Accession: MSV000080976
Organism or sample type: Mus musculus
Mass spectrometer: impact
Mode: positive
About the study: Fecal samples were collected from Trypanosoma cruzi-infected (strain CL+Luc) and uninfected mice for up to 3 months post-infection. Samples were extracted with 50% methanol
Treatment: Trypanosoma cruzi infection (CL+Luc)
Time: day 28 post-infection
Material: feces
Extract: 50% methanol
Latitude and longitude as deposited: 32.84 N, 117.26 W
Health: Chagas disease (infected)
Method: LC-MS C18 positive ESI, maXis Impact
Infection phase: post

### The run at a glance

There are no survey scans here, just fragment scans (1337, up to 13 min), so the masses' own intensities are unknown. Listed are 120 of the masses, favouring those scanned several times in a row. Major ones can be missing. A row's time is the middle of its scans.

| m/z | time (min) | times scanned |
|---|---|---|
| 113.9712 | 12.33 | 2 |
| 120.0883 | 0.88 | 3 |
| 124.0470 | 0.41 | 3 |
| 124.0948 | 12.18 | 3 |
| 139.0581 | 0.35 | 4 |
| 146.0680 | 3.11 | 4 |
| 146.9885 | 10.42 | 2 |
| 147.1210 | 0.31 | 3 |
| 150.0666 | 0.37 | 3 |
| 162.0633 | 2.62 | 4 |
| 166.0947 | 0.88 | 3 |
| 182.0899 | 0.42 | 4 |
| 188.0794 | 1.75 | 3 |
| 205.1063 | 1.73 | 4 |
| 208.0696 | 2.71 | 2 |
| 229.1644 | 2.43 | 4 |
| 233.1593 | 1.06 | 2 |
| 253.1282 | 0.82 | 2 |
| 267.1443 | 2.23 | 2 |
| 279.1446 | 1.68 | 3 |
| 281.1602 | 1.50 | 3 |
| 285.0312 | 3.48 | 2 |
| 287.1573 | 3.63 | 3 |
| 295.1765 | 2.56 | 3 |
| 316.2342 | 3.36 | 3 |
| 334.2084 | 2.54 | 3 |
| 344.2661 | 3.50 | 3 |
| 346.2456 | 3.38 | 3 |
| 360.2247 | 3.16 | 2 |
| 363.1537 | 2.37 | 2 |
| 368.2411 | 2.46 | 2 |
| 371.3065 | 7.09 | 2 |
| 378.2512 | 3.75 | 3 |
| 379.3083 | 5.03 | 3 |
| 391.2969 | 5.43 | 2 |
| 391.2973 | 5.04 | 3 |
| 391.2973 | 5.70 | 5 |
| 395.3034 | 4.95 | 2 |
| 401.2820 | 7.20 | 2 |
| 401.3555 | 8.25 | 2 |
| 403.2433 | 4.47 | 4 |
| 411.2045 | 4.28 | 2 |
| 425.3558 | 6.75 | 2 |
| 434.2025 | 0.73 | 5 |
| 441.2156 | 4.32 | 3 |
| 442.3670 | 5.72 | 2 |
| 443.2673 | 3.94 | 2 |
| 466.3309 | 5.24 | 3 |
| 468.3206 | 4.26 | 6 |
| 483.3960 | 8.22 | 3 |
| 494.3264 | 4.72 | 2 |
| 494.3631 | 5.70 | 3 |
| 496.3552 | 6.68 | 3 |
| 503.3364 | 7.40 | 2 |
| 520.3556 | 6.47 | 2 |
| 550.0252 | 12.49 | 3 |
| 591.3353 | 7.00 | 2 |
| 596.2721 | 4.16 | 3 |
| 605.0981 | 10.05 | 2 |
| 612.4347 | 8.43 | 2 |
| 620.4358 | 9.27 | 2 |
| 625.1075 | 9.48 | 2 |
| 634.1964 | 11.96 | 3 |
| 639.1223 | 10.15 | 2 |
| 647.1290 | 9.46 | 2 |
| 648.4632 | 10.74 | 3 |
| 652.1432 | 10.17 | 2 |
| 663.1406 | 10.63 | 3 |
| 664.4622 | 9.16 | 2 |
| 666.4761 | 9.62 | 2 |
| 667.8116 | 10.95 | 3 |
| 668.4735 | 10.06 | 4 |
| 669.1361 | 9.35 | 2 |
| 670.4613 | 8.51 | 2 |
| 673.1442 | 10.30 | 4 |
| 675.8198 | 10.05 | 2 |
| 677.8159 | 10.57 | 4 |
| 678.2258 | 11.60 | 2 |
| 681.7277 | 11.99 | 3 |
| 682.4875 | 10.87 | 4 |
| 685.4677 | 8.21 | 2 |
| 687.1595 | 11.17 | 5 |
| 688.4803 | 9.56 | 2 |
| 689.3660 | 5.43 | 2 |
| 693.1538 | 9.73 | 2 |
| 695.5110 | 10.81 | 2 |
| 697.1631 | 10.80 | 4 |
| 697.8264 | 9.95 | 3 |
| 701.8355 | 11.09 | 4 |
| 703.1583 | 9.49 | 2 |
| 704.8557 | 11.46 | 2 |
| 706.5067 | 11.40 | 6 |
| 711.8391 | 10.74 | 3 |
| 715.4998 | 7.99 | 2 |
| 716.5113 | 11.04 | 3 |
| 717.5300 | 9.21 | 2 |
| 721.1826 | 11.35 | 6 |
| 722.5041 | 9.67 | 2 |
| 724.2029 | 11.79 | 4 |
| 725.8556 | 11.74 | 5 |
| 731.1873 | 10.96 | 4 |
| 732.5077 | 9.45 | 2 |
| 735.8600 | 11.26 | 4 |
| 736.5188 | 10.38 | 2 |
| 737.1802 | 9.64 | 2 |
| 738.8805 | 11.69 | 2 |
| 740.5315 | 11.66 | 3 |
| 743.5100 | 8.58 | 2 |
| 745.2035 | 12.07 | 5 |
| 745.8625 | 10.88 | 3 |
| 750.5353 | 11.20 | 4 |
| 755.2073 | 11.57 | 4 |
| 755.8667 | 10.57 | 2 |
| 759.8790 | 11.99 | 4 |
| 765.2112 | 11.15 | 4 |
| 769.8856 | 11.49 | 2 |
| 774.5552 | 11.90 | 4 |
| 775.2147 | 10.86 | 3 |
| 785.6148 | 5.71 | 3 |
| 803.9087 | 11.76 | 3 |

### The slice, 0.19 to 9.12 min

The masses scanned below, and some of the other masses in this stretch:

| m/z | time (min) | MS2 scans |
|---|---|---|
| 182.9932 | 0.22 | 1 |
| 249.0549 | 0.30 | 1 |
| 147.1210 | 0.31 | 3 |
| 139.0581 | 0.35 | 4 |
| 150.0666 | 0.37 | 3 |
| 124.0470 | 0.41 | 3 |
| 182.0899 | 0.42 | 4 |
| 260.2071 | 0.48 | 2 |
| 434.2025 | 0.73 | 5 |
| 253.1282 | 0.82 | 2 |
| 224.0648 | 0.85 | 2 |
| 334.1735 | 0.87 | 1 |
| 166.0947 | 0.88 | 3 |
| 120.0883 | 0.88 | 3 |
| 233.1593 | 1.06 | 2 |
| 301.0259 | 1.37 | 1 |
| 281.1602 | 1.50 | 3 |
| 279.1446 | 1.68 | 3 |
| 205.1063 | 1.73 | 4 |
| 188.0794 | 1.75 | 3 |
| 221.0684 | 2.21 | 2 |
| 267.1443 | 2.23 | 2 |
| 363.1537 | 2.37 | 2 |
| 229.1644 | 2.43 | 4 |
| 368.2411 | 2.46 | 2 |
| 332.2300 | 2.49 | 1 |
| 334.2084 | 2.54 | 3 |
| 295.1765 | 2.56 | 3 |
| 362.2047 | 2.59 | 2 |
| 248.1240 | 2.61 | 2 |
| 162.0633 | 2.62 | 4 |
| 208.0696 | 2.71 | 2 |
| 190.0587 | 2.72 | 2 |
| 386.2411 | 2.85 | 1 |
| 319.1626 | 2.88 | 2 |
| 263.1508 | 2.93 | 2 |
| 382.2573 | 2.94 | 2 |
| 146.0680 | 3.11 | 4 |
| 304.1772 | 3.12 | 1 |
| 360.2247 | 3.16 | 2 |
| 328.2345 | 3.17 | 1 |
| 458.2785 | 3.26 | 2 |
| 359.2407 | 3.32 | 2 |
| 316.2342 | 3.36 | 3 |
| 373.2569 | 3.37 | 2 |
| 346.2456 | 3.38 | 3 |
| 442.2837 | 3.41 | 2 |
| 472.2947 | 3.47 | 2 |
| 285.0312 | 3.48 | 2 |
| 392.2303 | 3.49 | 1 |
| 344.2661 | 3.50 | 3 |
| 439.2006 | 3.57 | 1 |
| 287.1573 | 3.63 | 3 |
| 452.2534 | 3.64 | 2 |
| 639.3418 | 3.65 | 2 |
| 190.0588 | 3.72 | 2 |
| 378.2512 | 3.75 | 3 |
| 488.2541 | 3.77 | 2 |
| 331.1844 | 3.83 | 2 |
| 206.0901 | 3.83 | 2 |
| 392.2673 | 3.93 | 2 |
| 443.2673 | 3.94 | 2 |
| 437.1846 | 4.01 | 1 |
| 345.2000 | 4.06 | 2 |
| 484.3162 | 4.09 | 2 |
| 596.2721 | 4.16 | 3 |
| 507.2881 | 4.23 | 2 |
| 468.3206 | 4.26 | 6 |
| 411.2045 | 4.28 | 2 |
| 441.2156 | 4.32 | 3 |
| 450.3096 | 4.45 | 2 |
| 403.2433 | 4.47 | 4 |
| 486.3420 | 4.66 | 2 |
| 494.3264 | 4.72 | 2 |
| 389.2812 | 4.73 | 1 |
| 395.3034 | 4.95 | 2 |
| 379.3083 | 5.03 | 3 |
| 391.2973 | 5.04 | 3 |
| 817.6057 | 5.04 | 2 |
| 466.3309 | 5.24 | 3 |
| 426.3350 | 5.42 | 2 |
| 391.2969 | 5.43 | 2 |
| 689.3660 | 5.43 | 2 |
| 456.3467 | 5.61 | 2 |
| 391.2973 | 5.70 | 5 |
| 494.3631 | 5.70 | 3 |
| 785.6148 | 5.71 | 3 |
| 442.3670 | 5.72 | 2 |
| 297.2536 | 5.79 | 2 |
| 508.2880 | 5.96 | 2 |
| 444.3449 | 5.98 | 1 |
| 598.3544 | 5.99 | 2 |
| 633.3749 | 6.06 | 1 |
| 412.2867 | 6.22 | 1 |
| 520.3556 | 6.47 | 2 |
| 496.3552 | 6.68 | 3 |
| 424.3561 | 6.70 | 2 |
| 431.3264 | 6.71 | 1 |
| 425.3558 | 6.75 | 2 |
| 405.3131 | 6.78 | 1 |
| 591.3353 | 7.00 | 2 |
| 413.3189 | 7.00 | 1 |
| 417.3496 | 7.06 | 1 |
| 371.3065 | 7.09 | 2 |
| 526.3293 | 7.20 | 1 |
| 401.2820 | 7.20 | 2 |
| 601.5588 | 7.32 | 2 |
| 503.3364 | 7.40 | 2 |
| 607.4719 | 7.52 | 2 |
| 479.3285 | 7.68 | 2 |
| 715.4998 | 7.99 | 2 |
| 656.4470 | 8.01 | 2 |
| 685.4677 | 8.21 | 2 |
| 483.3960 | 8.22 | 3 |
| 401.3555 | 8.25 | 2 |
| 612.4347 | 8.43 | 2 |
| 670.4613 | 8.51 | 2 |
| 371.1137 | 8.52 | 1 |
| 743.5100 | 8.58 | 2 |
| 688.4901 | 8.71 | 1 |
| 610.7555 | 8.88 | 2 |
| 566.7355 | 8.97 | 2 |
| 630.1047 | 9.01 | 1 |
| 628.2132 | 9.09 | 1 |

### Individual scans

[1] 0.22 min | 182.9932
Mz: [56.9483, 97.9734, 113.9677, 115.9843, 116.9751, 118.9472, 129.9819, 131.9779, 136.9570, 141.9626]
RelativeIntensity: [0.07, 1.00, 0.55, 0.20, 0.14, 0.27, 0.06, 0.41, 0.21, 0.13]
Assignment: Likely inorganic or metal-containing ion. (p = 0.80)

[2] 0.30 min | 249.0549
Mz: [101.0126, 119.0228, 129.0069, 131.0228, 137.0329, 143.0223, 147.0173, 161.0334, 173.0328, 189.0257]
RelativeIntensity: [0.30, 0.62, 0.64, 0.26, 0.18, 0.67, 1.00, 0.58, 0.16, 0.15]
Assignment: Ranked ion formulas (unconfirmed): C8H13N2O5S+, score 0.26. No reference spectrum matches.

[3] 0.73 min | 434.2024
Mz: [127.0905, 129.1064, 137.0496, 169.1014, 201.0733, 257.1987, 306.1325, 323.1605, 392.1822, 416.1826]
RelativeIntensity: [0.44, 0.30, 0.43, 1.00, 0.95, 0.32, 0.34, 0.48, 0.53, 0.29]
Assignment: No formula scored well. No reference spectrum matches.

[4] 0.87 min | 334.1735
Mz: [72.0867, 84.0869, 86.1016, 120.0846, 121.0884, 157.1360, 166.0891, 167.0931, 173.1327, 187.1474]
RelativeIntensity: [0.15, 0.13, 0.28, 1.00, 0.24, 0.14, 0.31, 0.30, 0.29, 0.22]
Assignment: No formula scored well. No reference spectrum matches.

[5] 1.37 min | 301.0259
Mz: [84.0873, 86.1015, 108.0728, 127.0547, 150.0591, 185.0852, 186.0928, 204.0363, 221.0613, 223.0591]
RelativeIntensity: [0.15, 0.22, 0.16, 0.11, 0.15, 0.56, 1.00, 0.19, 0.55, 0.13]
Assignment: Losses from the precursor: HPO3 to 221.0613. No formula scored well. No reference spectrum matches.

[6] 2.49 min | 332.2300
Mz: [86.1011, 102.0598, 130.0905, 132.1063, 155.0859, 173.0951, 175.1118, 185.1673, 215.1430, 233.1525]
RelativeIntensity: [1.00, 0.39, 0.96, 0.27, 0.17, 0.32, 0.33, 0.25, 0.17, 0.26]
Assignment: No formula scored well. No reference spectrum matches.

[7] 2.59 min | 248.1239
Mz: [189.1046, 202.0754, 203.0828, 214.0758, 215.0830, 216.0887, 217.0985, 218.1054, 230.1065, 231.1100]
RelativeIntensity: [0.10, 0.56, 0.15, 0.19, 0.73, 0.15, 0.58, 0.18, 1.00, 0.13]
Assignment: Likely metal adduct ion. (p = 0.51)

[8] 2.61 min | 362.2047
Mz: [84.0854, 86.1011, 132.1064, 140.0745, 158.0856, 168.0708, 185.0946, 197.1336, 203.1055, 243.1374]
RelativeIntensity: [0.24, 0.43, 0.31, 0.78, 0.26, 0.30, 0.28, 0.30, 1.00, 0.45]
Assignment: No formula scored well. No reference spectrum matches.

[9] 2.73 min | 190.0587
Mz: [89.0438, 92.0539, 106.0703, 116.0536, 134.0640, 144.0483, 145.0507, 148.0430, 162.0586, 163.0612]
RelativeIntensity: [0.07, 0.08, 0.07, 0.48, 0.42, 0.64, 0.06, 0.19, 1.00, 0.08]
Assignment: Likely aluminium adduct ion: AlC10H11O2+. (p = 0.58)

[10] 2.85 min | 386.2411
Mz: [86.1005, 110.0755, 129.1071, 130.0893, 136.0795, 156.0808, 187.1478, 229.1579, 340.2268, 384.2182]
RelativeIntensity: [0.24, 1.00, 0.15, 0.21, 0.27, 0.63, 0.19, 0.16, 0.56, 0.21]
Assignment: Best ion formula, uncertain: C17H32N5O5+. This ion alone may not settle the call. Much of the strong signal is not assigned to this ion.

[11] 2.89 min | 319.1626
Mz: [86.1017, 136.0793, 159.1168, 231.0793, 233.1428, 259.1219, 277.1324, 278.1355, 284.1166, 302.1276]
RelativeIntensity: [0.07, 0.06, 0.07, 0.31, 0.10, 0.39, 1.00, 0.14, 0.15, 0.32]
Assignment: Likely metal adduct ion. (p = 0.55)

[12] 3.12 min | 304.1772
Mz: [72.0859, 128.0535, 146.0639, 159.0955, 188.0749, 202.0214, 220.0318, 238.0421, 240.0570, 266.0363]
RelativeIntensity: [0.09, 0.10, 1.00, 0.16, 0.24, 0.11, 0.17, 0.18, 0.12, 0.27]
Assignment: Best ion formula, uncertain: C15H22N5O2+. The call may need more than this one scan. Much of the strong signal is not assigned to this ion.

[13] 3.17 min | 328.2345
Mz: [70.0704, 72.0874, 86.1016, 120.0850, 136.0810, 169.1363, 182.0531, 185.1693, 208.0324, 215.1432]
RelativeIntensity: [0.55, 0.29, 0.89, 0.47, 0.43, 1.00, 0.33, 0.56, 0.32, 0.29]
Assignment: Best ion formula, uncertain: C14H34NO7+. The call may need more than this one scan. Much of the strong signal is not assigned to this ion.

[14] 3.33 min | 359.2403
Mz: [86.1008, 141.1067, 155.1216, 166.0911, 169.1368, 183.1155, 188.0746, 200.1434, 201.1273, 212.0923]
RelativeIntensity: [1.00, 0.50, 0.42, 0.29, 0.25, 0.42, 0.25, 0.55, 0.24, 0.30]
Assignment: No formula scored well. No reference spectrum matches.

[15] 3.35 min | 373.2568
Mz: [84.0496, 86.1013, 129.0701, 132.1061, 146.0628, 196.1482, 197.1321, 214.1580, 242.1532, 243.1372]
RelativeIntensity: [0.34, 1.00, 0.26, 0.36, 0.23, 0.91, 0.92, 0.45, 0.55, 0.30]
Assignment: No formula scored well. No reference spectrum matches.

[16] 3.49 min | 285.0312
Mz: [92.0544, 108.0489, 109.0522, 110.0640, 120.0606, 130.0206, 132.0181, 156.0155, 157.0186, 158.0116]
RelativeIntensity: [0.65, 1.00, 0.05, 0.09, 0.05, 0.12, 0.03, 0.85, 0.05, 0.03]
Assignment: Ranked ion formulas (unconfirmed): C7H14N2O6PS+, score 0.11. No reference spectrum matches.

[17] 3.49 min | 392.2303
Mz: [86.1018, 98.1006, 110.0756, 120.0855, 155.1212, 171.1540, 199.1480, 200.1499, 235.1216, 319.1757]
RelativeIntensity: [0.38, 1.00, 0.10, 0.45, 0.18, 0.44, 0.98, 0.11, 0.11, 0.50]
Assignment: No formula scored well. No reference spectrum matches.

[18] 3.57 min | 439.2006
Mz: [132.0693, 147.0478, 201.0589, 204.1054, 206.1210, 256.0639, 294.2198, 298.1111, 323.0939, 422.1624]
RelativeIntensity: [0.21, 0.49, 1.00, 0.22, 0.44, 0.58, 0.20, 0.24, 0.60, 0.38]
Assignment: Likely calcium adduct ion: CaC16H35N2O9+. (p = 0.51)

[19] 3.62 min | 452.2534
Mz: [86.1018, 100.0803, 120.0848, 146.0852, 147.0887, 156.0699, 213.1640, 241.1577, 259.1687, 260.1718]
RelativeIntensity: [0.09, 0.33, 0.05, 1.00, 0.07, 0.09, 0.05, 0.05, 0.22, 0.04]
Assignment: Best ion formula, uncertain: C20H38NO10+. The call may need more than this one scan. Much of the strong signal is not assigned to this ion.

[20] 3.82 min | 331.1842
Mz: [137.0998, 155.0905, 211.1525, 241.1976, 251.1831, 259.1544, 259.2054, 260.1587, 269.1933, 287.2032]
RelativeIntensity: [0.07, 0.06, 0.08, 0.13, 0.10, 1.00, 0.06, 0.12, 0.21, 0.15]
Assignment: Ranked ion formulas (unconfirmed): C19H27N2OS+, score 0.13. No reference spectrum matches.

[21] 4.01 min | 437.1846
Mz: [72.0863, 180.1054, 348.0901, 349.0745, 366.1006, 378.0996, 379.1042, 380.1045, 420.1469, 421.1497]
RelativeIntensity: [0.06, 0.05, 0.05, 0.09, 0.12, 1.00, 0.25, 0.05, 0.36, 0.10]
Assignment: Ranked ion formulas (unconfirmed): C23H25N4O5+, score 0.45. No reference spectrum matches.

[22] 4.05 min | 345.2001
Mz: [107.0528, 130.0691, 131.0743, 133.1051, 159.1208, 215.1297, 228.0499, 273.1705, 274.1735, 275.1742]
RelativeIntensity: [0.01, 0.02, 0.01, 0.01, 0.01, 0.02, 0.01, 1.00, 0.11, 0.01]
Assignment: Ranked ion formulas (unconfirmed): C20H29N2OS+, score 0.14. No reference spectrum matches.

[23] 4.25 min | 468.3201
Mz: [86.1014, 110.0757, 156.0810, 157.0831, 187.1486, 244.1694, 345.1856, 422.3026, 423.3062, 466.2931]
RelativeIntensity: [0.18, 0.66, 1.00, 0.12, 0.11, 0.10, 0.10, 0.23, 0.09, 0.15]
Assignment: Best ion formula, uncertain: C28H42N3O3+. A better scan would help confirm this.

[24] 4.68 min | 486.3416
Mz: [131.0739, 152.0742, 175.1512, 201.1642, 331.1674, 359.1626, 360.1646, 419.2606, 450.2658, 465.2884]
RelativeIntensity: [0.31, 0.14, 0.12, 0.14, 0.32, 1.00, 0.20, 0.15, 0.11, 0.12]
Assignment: No formula scored well. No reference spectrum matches.

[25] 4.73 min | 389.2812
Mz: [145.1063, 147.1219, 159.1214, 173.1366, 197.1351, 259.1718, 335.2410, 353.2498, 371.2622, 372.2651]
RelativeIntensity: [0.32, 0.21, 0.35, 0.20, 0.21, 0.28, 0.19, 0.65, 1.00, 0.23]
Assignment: No formula scored well. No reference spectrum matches.

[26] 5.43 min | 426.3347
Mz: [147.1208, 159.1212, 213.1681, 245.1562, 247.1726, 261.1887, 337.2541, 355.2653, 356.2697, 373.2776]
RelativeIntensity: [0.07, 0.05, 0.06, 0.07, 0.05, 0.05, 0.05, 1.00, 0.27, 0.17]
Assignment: Ranked ion formulas (unconfirmed): C28H44NO2+, score 0.11. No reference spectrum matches.

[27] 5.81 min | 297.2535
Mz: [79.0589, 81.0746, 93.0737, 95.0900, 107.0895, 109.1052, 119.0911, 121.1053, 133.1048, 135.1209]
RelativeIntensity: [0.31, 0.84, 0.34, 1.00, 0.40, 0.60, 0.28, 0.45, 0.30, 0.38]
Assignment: No formula scored well. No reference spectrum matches.

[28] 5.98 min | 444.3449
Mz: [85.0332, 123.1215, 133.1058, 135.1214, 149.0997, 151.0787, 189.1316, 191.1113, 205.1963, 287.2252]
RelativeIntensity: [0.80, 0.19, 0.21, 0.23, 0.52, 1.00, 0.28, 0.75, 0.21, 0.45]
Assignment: No formula scored well. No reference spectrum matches.

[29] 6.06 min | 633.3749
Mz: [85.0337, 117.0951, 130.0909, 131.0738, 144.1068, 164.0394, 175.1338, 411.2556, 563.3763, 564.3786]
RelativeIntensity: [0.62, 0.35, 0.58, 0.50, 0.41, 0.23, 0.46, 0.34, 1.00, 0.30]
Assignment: No formula scored well. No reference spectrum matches.

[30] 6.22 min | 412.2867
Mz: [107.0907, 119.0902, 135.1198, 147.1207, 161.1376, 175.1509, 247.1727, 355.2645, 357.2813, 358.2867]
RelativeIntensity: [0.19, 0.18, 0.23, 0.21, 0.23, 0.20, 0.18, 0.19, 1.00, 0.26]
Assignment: Best ion formula, uncertain: C26H38NO3+. The call may need more than this one scan. Much of the strong signal is not assigned to this ion.

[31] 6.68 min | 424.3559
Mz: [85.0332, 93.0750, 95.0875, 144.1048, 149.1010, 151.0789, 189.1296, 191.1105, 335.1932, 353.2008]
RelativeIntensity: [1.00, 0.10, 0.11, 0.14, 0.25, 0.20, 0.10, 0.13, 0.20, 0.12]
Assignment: No formula scored well. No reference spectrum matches.

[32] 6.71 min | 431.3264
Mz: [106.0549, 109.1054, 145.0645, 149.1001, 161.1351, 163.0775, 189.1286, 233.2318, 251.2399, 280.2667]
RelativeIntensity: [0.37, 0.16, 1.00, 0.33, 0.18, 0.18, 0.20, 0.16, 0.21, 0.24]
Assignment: No formula scored well. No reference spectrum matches.

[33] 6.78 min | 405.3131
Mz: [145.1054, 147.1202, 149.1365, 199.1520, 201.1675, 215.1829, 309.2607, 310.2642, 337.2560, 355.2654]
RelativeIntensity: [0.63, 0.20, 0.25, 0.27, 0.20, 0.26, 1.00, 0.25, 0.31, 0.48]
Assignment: Best ion formula, uncertain: C27H42NaO+. This ion alone may not settle the call. Much of the strong signal is not assigned to this ion.

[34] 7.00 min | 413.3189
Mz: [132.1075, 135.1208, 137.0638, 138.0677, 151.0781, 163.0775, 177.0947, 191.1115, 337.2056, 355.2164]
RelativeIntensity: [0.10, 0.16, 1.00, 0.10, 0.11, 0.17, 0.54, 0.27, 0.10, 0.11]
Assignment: No formula scored well. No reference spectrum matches.

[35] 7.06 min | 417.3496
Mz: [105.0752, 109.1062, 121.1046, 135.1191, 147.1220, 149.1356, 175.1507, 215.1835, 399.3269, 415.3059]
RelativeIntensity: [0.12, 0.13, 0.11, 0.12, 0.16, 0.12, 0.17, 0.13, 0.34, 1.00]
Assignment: Best ion formula, uncertain: C26H45N2O2+. Much of the strong signal is not assigned to this ion.

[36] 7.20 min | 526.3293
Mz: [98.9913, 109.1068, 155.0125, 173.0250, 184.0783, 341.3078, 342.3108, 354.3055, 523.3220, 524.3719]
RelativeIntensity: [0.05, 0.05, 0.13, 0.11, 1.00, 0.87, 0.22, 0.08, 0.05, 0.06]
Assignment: Ranked ion formulas (unconfirmed): C30H44N3O5+, score 0.14. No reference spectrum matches.

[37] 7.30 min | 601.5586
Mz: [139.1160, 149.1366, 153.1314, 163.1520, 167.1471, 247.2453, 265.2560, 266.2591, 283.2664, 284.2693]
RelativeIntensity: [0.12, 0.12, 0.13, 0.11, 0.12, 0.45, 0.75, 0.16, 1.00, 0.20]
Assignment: Ranked ion formulas (unconfirmed): C40H73O3+, score 0.25. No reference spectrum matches.

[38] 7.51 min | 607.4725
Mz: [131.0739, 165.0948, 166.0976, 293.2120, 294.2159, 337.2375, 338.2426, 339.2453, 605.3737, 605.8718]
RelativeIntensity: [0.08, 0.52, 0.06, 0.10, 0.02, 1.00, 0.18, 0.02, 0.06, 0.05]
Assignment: A weak lead: FA 18:3 methyl ester, C19H32O2, [2M+Na]+. This ion alone may not settle the call. (p = 0.56)

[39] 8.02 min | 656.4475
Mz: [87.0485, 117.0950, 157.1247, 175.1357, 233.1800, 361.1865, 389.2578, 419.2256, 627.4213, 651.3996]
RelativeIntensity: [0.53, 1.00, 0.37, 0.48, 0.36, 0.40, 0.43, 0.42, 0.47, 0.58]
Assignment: No formula scored well. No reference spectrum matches.

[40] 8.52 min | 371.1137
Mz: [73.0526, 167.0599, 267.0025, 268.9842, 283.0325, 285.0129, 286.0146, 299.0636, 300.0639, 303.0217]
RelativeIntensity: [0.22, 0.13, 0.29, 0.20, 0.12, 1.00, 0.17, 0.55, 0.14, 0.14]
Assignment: Likely siloxane background ion. (p = 0.95)

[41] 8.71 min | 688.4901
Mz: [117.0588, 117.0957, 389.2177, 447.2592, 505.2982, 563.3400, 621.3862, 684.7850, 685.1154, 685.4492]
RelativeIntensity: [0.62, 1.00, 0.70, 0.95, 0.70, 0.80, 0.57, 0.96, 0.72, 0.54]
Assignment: No formula scored well. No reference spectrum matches.

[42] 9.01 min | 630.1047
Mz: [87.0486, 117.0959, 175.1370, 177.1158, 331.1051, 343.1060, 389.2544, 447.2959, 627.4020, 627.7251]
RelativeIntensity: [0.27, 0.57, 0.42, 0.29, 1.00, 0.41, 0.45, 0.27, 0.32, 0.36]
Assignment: Likely siloxane background ion. A better scan would help confirm this. (p = 0.93)

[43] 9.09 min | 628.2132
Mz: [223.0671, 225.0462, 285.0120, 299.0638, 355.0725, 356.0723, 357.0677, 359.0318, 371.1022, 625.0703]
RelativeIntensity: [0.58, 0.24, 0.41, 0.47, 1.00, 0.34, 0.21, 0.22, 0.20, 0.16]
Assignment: Likely siloxane background ion. (p = 0.95)

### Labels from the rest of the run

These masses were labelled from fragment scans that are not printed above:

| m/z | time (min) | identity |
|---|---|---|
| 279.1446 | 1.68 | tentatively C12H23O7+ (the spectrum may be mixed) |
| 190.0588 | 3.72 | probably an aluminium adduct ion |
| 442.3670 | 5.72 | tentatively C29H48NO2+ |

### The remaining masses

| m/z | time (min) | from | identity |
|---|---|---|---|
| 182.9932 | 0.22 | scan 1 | probably an inorganic or metal-containing ion |
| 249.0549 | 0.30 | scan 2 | no label |
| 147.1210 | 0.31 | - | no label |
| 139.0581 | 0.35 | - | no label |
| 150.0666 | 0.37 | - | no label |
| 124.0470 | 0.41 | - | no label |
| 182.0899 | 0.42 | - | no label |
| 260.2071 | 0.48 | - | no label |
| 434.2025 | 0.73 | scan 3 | no label |
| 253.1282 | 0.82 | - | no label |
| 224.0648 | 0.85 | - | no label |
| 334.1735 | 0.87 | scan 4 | no label |
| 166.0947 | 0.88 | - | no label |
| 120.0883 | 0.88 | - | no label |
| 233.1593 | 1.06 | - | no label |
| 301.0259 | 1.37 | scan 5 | no label |
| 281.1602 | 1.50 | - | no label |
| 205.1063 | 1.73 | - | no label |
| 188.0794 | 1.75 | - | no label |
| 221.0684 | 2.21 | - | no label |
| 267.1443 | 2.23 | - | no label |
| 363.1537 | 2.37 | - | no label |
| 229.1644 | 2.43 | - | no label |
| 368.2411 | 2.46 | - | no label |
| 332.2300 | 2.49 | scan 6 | no label |
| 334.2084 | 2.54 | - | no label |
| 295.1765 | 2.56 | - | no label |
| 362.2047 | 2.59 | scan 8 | no label |
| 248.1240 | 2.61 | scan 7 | probably a metal adduct ion |
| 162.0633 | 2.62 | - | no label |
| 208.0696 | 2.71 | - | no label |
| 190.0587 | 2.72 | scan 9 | probably an aluminium adduct ion |
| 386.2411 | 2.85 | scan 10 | tentatively C17H32N5O5+ (the spectrum may be mixed) |
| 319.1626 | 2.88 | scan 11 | probably a metal adduct ion |
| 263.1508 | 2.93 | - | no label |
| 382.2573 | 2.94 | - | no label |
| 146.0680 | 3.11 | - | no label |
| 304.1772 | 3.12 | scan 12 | tentatively C15H22N5O2+ (the spectrum may be mixed) |
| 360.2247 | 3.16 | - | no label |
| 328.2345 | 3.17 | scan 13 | tentatively C14H34NO7+ (the spectrum may be mixed) |
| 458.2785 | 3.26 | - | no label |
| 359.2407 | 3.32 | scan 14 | no label |
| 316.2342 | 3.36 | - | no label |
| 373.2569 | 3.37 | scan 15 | no label |
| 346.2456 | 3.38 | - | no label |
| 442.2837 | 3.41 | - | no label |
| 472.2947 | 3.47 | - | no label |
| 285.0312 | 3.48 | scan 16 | no label |
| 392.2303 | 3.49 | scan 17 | no label |
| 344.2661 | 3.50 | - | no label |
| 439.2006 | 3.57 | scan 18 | probably a calcium adduct ion |
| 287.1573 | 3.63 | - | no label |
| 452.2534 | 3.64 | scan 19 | tentatively C20H38NO10+ (the spectrum may be mixed) |
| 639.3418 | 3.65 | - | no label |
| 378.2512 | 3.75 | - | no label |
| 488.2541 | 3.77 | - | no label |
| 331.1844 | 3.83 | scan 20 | no label |
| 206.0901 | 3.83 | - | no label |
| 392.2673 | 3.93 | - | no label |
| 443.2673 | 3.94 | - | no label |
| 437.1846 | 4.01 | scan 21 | no label |
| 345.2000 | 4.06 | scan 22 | no label |
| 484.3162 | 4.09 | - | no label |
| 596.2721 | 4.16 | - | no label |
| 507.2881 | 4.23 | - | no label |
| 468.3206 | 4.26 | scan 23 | tentatively C28H42N3O3+ |
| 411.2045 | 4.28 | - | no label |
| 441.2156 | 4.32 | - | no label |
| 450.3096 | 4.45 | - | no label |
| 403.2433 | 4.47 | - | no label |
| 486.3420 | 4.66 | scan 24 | no label |
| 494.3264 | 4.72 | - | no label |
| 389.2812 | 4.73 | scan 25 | no label |
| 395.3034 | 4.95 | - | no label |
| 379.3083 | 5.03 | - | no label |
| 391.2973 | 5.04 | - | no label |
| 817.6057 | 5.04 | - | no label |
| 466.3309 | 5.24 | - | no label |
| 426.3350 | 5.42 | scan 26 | no label |
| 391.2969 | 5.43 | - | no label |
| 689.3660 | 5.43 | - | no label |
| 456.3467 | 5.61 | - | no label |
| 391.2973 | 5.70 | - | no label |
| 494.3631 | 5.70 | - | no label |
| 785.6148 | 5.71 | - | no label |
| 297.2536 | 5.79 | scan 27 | no label |
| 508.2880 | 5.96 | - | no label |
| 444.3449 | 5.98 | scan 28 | no label |
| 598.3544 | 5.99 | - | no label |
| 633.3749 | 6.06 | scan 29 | no label |
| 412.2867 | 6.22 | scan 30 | tentatively C26H38NO3+ (the spectrum may be mixed) |
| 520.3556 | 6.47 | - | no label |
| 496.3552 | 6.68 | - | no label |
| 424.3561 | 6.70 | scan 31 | no label |
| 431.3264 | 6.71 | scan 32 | no label |
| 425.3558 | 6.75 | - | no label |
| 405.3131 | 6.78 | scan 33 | tentatively C27H42NaO+ (the spectrum may be mixed) |
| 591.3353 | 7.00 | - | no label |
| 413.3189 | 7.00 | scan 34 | no label |
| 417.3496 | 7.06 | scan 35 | tentatively C26H45N2O2+ (the spectrum may be mixed) |
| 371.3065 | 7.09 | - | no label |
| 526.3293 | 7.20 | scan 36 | no label |
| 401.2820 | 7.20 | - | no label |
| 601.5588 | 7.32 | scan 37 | no label |
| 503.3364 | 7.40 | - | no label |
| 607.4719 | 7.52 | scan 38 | tentatively FA 18:3 methyl ester, C19H32O2 [2M+Na]+ |
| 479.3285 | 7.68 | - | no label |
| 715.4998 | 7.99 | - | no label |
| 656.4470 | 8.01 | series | likely an ethoxylated polymer, one of a series with steps of C2H4O |
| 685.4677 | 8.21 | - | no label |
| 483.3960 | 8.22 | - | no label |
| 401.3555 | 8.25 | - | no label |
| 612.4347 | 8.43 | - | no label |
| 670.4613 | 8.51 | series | likely an ethoxylated polymer, one of a series with steps of C2H4O |
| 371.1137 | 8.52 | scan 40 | probably a siloxane background ion |
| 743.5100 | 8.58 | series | likely an ethoxylated polymer, one of a series with steps of C2H4O |
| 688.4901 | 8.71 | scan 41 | no label |
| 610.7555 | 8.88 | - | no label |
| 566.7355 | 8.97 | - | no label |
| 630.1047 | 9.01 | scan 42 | probably a siloxane background ion |
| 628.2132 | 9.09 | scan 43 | probably a siloxane background ion |